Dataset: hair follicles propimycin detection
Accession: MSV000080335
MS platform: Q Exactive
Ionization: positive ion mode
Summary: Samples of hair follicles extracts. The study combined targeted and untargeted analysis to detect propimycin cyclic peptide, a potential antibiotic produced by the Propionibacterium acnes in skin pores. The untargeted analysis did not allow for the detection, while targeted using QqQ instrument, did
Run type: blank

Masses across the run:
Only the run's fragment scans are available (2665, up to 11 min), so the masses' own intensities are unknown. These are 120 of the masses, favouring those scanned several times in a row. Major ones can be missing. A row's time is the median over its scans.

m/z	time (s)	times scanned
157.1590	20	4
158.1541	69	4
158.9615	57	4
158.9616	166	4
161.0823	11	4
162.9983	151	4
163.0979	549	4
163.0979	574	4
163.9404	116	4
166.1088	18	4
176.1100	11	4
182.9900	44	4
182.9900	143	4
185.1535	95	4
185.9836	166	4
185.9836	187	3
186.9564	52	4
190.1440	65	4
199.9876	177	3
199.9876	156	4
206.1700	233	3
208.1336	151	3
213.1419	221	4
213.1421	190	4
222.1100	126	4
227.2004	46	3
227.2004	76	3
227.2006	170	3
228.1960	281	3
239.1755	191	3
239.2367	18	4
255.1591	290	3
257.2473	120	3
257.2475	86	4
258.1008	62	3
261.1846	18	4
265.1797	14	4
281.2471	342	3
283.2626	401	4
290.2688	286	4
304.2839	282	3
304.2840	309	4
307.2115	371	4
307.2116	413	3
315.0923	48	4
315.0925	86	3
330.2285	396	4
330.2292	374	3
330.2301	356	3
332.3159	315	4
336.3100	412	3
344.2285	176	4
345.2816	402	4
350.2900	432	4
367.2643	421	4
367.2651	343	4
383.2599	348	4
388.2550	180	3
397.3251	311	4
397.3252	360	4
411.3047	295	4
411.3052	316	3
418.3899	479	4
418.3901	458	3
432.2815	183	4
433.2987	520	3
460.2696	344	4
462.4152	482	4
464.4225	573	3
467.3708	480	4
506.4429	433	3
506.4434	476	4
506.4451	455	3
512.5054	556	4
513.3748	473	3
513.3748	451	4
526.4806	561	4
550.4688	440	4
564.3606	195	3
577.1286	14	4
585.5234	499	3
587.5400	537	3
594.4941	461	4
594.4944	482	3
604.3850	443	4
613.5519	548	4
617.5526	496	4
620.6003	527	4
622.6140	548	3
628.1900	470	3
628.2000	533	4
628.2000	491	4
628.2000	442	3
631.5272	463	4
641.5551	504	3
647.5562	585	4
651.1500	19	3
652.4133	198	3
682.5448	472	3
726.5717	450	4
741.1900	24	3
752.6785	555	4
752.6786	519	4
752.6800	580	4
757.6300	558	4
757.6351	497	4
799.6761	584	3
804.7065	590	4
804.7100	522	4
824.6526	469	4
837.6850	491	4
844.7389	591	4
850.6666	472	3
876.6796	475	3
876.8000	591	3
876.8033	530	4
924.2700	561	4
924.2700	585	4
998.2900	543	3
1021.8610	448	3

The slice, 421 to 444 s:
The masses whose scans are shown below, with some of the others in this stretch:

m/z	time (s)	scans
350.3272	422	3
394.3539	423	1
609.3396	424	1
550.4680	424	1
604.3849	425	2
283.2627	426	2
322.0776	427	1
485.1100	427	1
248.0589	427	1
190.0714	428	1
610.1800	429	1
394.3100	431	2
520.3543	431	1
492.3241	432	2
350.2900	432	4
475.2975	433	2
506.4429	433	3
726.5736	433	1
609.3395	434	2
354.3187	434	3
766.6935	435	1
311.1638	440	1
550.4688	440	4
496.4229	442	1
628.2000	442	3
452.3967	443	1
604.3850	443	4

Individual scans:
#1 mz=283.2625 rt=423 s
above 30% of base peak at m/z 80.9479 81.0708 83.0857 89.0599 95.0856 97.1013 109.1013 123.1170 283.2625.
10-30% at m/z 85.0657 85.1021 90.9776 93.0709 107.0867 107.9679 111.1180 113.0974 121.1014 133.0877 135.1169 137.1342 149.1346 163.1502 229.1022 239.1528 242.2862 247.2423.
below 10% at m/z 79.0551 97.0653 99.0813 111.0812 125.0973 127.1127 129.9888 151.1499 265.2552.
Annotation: Composition C18H35O2+; not identified further.
Peak formulas, by exact mass: 79.0551: C6H7+ | 81.0708: C6H9+ | 83.0857: C6H11+ | 85.0657: C5H9O+ (loss of C13H26O) | 85.1021: C6H13+ (loss of C12H22O2) | 93.0709: C7H9+ | 95.0856: C7H11+ (loss of C11H24O2) | 97.0653: C6H9O+ (loss of C12H26O) | 97.1013: C7H13+ (loss of C11H22O2) | 99.0813: C6H11O+ (loss of C12H24O) | 107.0867: C8H11+ | 109.1013: C8H13+ (loss of C10H22O2) | 111.0812: C7H11O+ (loss of C11H24O) | 111.1180: C8H15+ (loss of C10H20O2) | 113.0974: C7H13O+ (loss of C11H22O) | 121.1014: C9H13+ | 123.1170: C9H15+ (loss of C9H20O2) | 125.0973: C8H13O+ (loss of C10H22O) | 127.1127: C8H15O+ (loss of C10H20O) | 135.1169: C10H15+ | 137.1342: C10H17+ (loss of C8H18O2) | 151.1499: C11H19+ (loss of C7H16O2) | 247.2423: C18H31+ (loss of 2 H2O) | 265.2552: C18H33O+ (loss of H2O) | 283.2625: C18H35O2+ precursor

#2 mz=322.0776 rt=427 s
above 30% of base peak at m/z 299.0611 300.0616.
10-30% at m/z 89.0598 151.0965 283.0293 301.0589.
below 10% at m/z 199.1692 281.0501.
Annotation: Reads as siloxane background ion.

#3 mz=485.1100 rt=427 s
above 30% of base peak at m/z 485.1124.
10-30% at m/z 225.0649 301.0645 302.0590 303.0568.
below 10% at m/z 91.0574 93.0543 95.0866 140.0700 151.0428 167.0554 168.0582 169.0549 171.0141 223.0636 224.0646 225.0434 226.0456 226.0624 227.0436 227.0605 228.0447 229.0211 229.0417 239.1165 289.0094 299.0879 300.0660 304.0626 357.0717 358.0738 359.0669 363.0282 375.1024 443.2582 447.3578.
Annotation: Reads as siloxane background ion.

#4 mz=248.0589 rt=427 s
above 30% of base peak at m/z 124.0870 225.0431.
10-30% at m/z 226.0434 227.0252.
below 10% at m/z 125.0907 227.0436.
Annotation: Reads as siloxane background ion.

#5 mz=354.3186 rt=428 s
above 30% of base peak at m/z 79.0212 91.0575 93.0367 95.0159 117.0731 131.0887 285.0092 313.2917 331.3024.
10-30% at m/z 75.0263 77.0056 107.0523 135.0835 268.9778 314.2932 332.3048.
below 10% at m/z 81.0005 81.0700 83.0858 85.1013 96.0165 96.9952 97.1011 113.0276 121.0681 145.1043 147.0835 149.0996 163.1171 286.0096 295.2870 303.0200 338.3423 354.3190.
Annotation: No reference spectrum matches. No formula scored well. By mass alone: 97.1011 C7H13+, 85.1013 C6H13+, 83.0858 C6H11+.

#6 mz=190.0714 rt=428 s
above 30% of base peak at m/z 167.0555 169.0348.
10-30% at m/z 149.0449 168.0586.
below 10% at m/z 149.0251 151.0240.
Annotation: Reads as siloxane background ion.

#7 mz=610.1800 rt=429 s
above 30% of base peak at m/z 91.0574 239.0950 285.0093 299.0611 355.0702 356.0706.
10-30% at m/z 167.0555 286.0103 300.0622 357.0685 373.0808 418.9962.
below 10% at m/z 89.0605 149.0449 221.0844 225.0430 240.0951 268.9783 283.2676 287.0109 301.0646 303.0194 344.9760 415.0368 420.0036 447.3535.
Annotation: Reads as siloxane background ion.

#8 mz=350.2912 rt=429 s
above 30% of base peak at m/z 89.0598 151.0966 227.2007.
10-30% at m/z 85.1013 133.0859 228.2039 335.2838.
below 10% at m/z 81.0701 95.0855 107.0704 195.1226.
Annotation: Likely formula C18H36O5 ([M+NH4]+, ion C18H40NO5+).
Candidates for C18H36O5 [M+NH4]+, with the chance of each: 2-[2-(2-hydroxyethoxy)ethoxy]ethyl dodecanoate, CCCCCCCCCCCC(=O)OCCOCCOCCO, p=34% | none of these, p=66%
Peak formulas, by exact mass: 81.0701: C6H9+ | 85.1013: C6H13+ | 95.0855: C7H11+ | 107.0704: C4H11O3+ | 151.0966: C6H15O4+ (loss of C12H25NO) | 195.1226: C8H19O5+ (loss of C10H21N)

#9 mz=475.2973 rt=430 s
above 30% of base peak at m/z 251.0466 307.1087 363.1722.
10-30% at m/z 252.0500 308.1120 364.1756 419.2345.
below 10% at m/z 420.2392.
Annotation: Likely formula C28H43O4P ([M+H]+, ion C28H44O4P+). Likely class: Organic phosphoric acids and derivatives.
Peak formulas, by exact mass: 307.1087: C16H20O4P+ (loss of C12H24) | 363.1722: C20H28O4P+ (loss of C8H16) | 419.2345: C24H36O4P+ (loss of C4H8)

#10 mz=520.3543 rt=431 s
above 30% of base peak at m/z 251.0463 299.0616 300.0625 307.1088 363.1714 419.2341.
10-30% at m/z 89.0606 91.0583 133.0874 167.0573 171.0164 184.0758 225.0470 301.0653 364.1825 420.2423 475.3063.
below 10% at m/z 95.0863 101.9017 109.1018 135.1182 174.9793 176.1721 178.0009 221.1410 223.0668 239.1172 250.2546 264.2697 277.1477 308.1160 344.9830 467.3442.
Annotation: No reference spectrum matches. No formula scored well. By mass alone: 95.0863 C7H11+, 89.0606 C4H9O2+.

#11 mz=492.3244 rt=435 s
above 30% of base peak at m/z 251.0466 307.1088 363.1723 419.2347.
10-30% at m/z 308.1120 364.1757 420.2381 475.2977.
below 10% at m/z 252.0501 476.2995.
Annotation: Comes out with scan 9, and the two masses fit one molecule, C28H43O4P, as [M+H]+ there and [M+NH4]+ here. Tentatively bis(2,4-ditert-butylphenyl) hydrogen phosphate, CC(C)(C)c1ccc(OP(=O)(O)Oc2ccc(C(C)(C)C)cc2C(C)(C)C)c(C(C)(C)C)c1 (C28H43O4P, [M+NH4]+). Likely class: Organic phosphoric acids and derivatives.
Candidates for C28H43O4P [M+NH4]+, with the chance of each: bis(2,4-ditert-butylphenyl) hydrogen phosphate, CC(C)(C)c1ccc(OP(=O)(O)Oc2ccc(C(C)(C)C)cc2C(C)(C)C)c(C(C)(C)C)c1, p=64% | bis(2,6-ditert-butylphenyl) hydrogen phosphate, CC(C)(C)c1cccc(C(C)(C)C)c1OP(=O)(O)Oc1c(C(C)(C)C)cccc1C(C)(C)C, p=4% | bis(3,5-ditert-butylphenyl) hydrogen phosphate, CC(C)(C)c1cc(OP(=O)(O)Oc2cc(C(C)(C)C)cc(C(C)(C)C)c2)cc(C(C)(C)C)c1, p=3% | none of these, p=29%
Peak formulas, by exact mass: 307.1088: C16H20O4P+ (loss of C12H27N) | 363.1723: C20H28O4P+ (loss of C8H19N) | 419.2347: C24H36O4P+ (loss of C4H11N) | 475.2977: C28H44O4P+ (loss of NH3)

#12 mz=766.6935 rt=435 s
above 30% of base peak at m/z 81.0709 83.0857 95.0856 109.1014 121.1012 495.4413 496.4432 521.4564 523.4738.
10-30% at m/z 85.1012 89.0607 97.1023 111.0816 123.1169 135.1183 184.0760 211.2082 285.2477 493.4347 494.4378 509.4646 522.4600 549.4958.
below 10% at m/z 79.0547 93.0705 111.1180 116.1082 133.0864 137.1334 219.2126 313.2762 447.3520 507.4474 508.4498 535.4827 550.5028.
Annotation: Composition C47H92NO6+; not identified further. Likely class: Glycerolipids.
Peak formulas, by exact mass: 79.0547: C6H7+ | 81.0709: C6H9+ | 83.0857: C6H11+ | 85.1012: C6H13+ | 93.0705: C7H9+ | 95.0856: C7H11+ | 97.1023: C7H13+ | 109.1014: C8H13+ | 111.0816: C7H11O+ | 111.1180: C8H15+ | 121.1012: C9H13+ | 123.1169: C9H15+ | 135.1183: C10H15+ | 137.1334: C10H17+ | 184.0760: C12H10NO+ | 219.2126: C16H27+ | 495.4413: C31H59O4+ | 521.4564: C33H61O4+ | 523.4738: C33H63O4+

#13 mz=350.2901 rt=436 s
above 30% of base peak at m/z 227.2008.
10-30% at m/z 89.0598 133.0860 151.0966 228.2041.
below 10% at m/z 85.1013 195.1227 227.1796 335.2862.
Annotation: Likely formula C18H36O5 ([M+NH4]+, ion C18H40NO5+). Some main peaks are unassigned, so the spectrum may be mixed.

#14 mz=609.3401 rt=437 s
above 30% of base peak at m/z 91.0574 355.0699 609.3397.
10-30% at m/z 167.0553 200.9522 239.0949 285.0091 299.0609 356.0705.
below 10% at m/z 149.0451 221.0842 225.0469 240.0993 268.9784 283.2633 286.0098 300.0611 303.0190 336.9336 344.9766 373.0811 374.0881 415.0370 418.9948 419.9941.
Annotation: Reads as siloxane background ion.

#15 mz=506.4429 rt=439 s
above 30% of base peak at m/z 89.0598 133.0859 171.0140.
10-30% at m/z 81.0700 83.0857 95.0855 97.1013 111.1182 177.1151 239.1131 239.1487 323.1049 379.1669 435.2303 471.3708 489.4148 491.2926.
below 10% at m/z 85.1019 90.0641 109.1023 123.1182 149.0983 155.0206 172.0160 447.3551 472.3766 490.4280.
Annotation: Likely formula C28H56O6 ([M+NH4]+, ion C28H60NO6+).
Candidates for C28H56O6 [M+NH4]+, with the chance of each: CCCCCCCCC=CCCCCCCCCOCCOCCOCCOCCOCCO, p=49% | none of these, p=51%
Peak formulas, by exact mass: 81.0700: C6H9+ | 83.0857: C6H11+ | 85.1019: C6H13+ | 95.0855: C7H11+ | 97.1013: C7H13+ | 109.1023: C8H13+ | 111.1182: C8H15+ | 123.1182: C9H15+ | 239.1487: C10H23O6+ | 489.4148: C28H57O6+ (loss of NH3)

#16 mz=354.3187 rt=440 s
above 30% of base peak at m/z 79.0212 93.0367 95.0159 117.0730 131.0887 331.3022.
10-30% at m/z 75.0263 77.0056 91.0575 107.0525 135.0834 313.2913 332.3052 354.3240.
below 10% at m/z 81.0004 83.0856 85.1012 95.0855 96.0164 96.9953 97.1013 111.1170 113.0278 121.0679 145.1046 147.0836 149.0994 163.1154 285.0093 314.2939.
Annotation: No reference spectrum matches. No formula scored well. By mass alone: 111.1170 C8H15+, 97.1013 C7H13+, 85.1012 C6H13+, 83.0856 C6H11+.

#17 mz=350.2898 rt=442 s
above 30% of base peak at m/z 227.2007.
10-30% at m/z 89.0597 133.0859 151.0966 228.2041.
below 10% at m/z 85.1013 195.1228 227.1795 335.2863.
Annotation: Likely formula C18H36O5 ([M+NH4]+, ion C18H40NO5+). Some main peaks are unassigned, so the spectrum may be mixed.

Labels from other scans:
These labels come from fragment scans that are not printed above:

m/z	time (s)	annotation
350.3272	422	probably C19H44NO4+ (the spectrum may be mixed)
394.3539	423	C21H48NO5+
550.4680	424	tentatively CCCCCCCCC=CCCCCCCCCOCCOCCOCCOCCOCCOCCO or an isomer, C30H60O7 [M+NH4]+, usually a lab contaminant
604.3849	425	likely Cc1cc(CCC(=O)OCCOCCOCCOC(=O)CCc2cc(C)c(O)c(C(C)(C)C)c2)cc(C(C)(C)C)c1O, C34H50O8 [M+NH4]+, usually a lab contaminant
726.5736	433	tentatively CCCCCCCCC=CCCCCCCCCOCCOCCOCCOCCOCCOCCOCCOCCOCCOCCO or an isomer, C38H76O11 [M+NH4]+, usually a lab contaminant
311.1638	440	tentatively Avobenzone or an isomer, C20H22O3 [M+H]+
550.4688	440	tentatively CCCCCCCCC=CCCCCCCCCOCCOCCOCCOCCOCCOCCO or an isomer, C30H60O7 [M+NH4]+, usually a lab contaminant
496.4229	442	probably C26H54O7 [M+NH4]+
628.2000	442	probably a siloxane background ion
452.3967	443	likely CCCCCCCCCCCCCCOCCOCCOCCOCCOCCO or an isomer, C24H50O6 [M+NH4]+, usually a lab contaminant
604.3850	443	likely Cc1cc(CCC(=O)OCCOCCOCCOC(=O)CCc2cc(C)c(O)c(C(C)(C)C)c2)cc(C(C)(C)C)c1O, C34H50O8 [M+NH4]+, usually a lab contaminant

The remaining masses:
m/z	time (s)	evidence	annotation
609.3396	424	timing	probably [M+Na]+ of the molecule that gives 604.3849 (C34H50O8), usually a lab contaminant
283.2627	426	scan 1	C18H35O2+
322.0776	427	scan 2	probably a siloxane background ion
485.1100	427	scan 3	probably a siloxane background ion
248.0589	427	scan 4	probably a siloxane background ion
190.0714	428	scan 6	probably a siloxane background ion
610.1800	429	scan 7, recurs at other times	probably a siloxane background ion (perhaps background, or a peak's tail)
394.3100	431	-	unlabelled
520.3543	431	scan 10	unlabelled
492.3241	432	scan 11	tentatively bis(2,4-ditert-butylphenyl) hydrogen phosphate, C28H43O4P [M+NH4]+, usually a lab contaminant
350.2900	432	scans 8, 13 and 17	probably C18H36O5 [M+NH4]+
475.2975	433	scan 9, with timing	probably [M+H]+ of the molecule that gives 492.3241 (C28H43O4P), usually a lab contaminant
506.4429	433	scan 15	probably C28H56O6 [M+NH4]+, in a PEG-type series, so probably a contaminant
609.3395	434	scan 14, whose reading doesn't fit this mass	unlabelled
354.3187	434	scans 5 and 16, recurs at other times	unlabelled (perhaps background, or a peak's tail)
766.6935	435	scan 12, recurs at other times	C47H92NO6+ (perhaps background, or a peak's tail)

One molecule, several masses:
- At 425 s, 2 masses probably come from one molecule, likely Cc1cc(CCC(=O)OCCOCCOCCOC(=O)CCc2cc(C)c(O)c(C(C)(C)C)c2)cc(C(C)(C)C)c1O (C34H50O8), usually a lab contaminant: 604.3849 [M+NH4]+ and 609.3396 [M+Na]+.
- At 432 s, 2 masses probably come from one molecule, tentatively bis(2,4-ditert-butylphenyl) hydrogen phosphate (C28H43O4P), usually a lab contaminant: 492.3241 [M+NH4]+ and 475.2975 [M+H]+.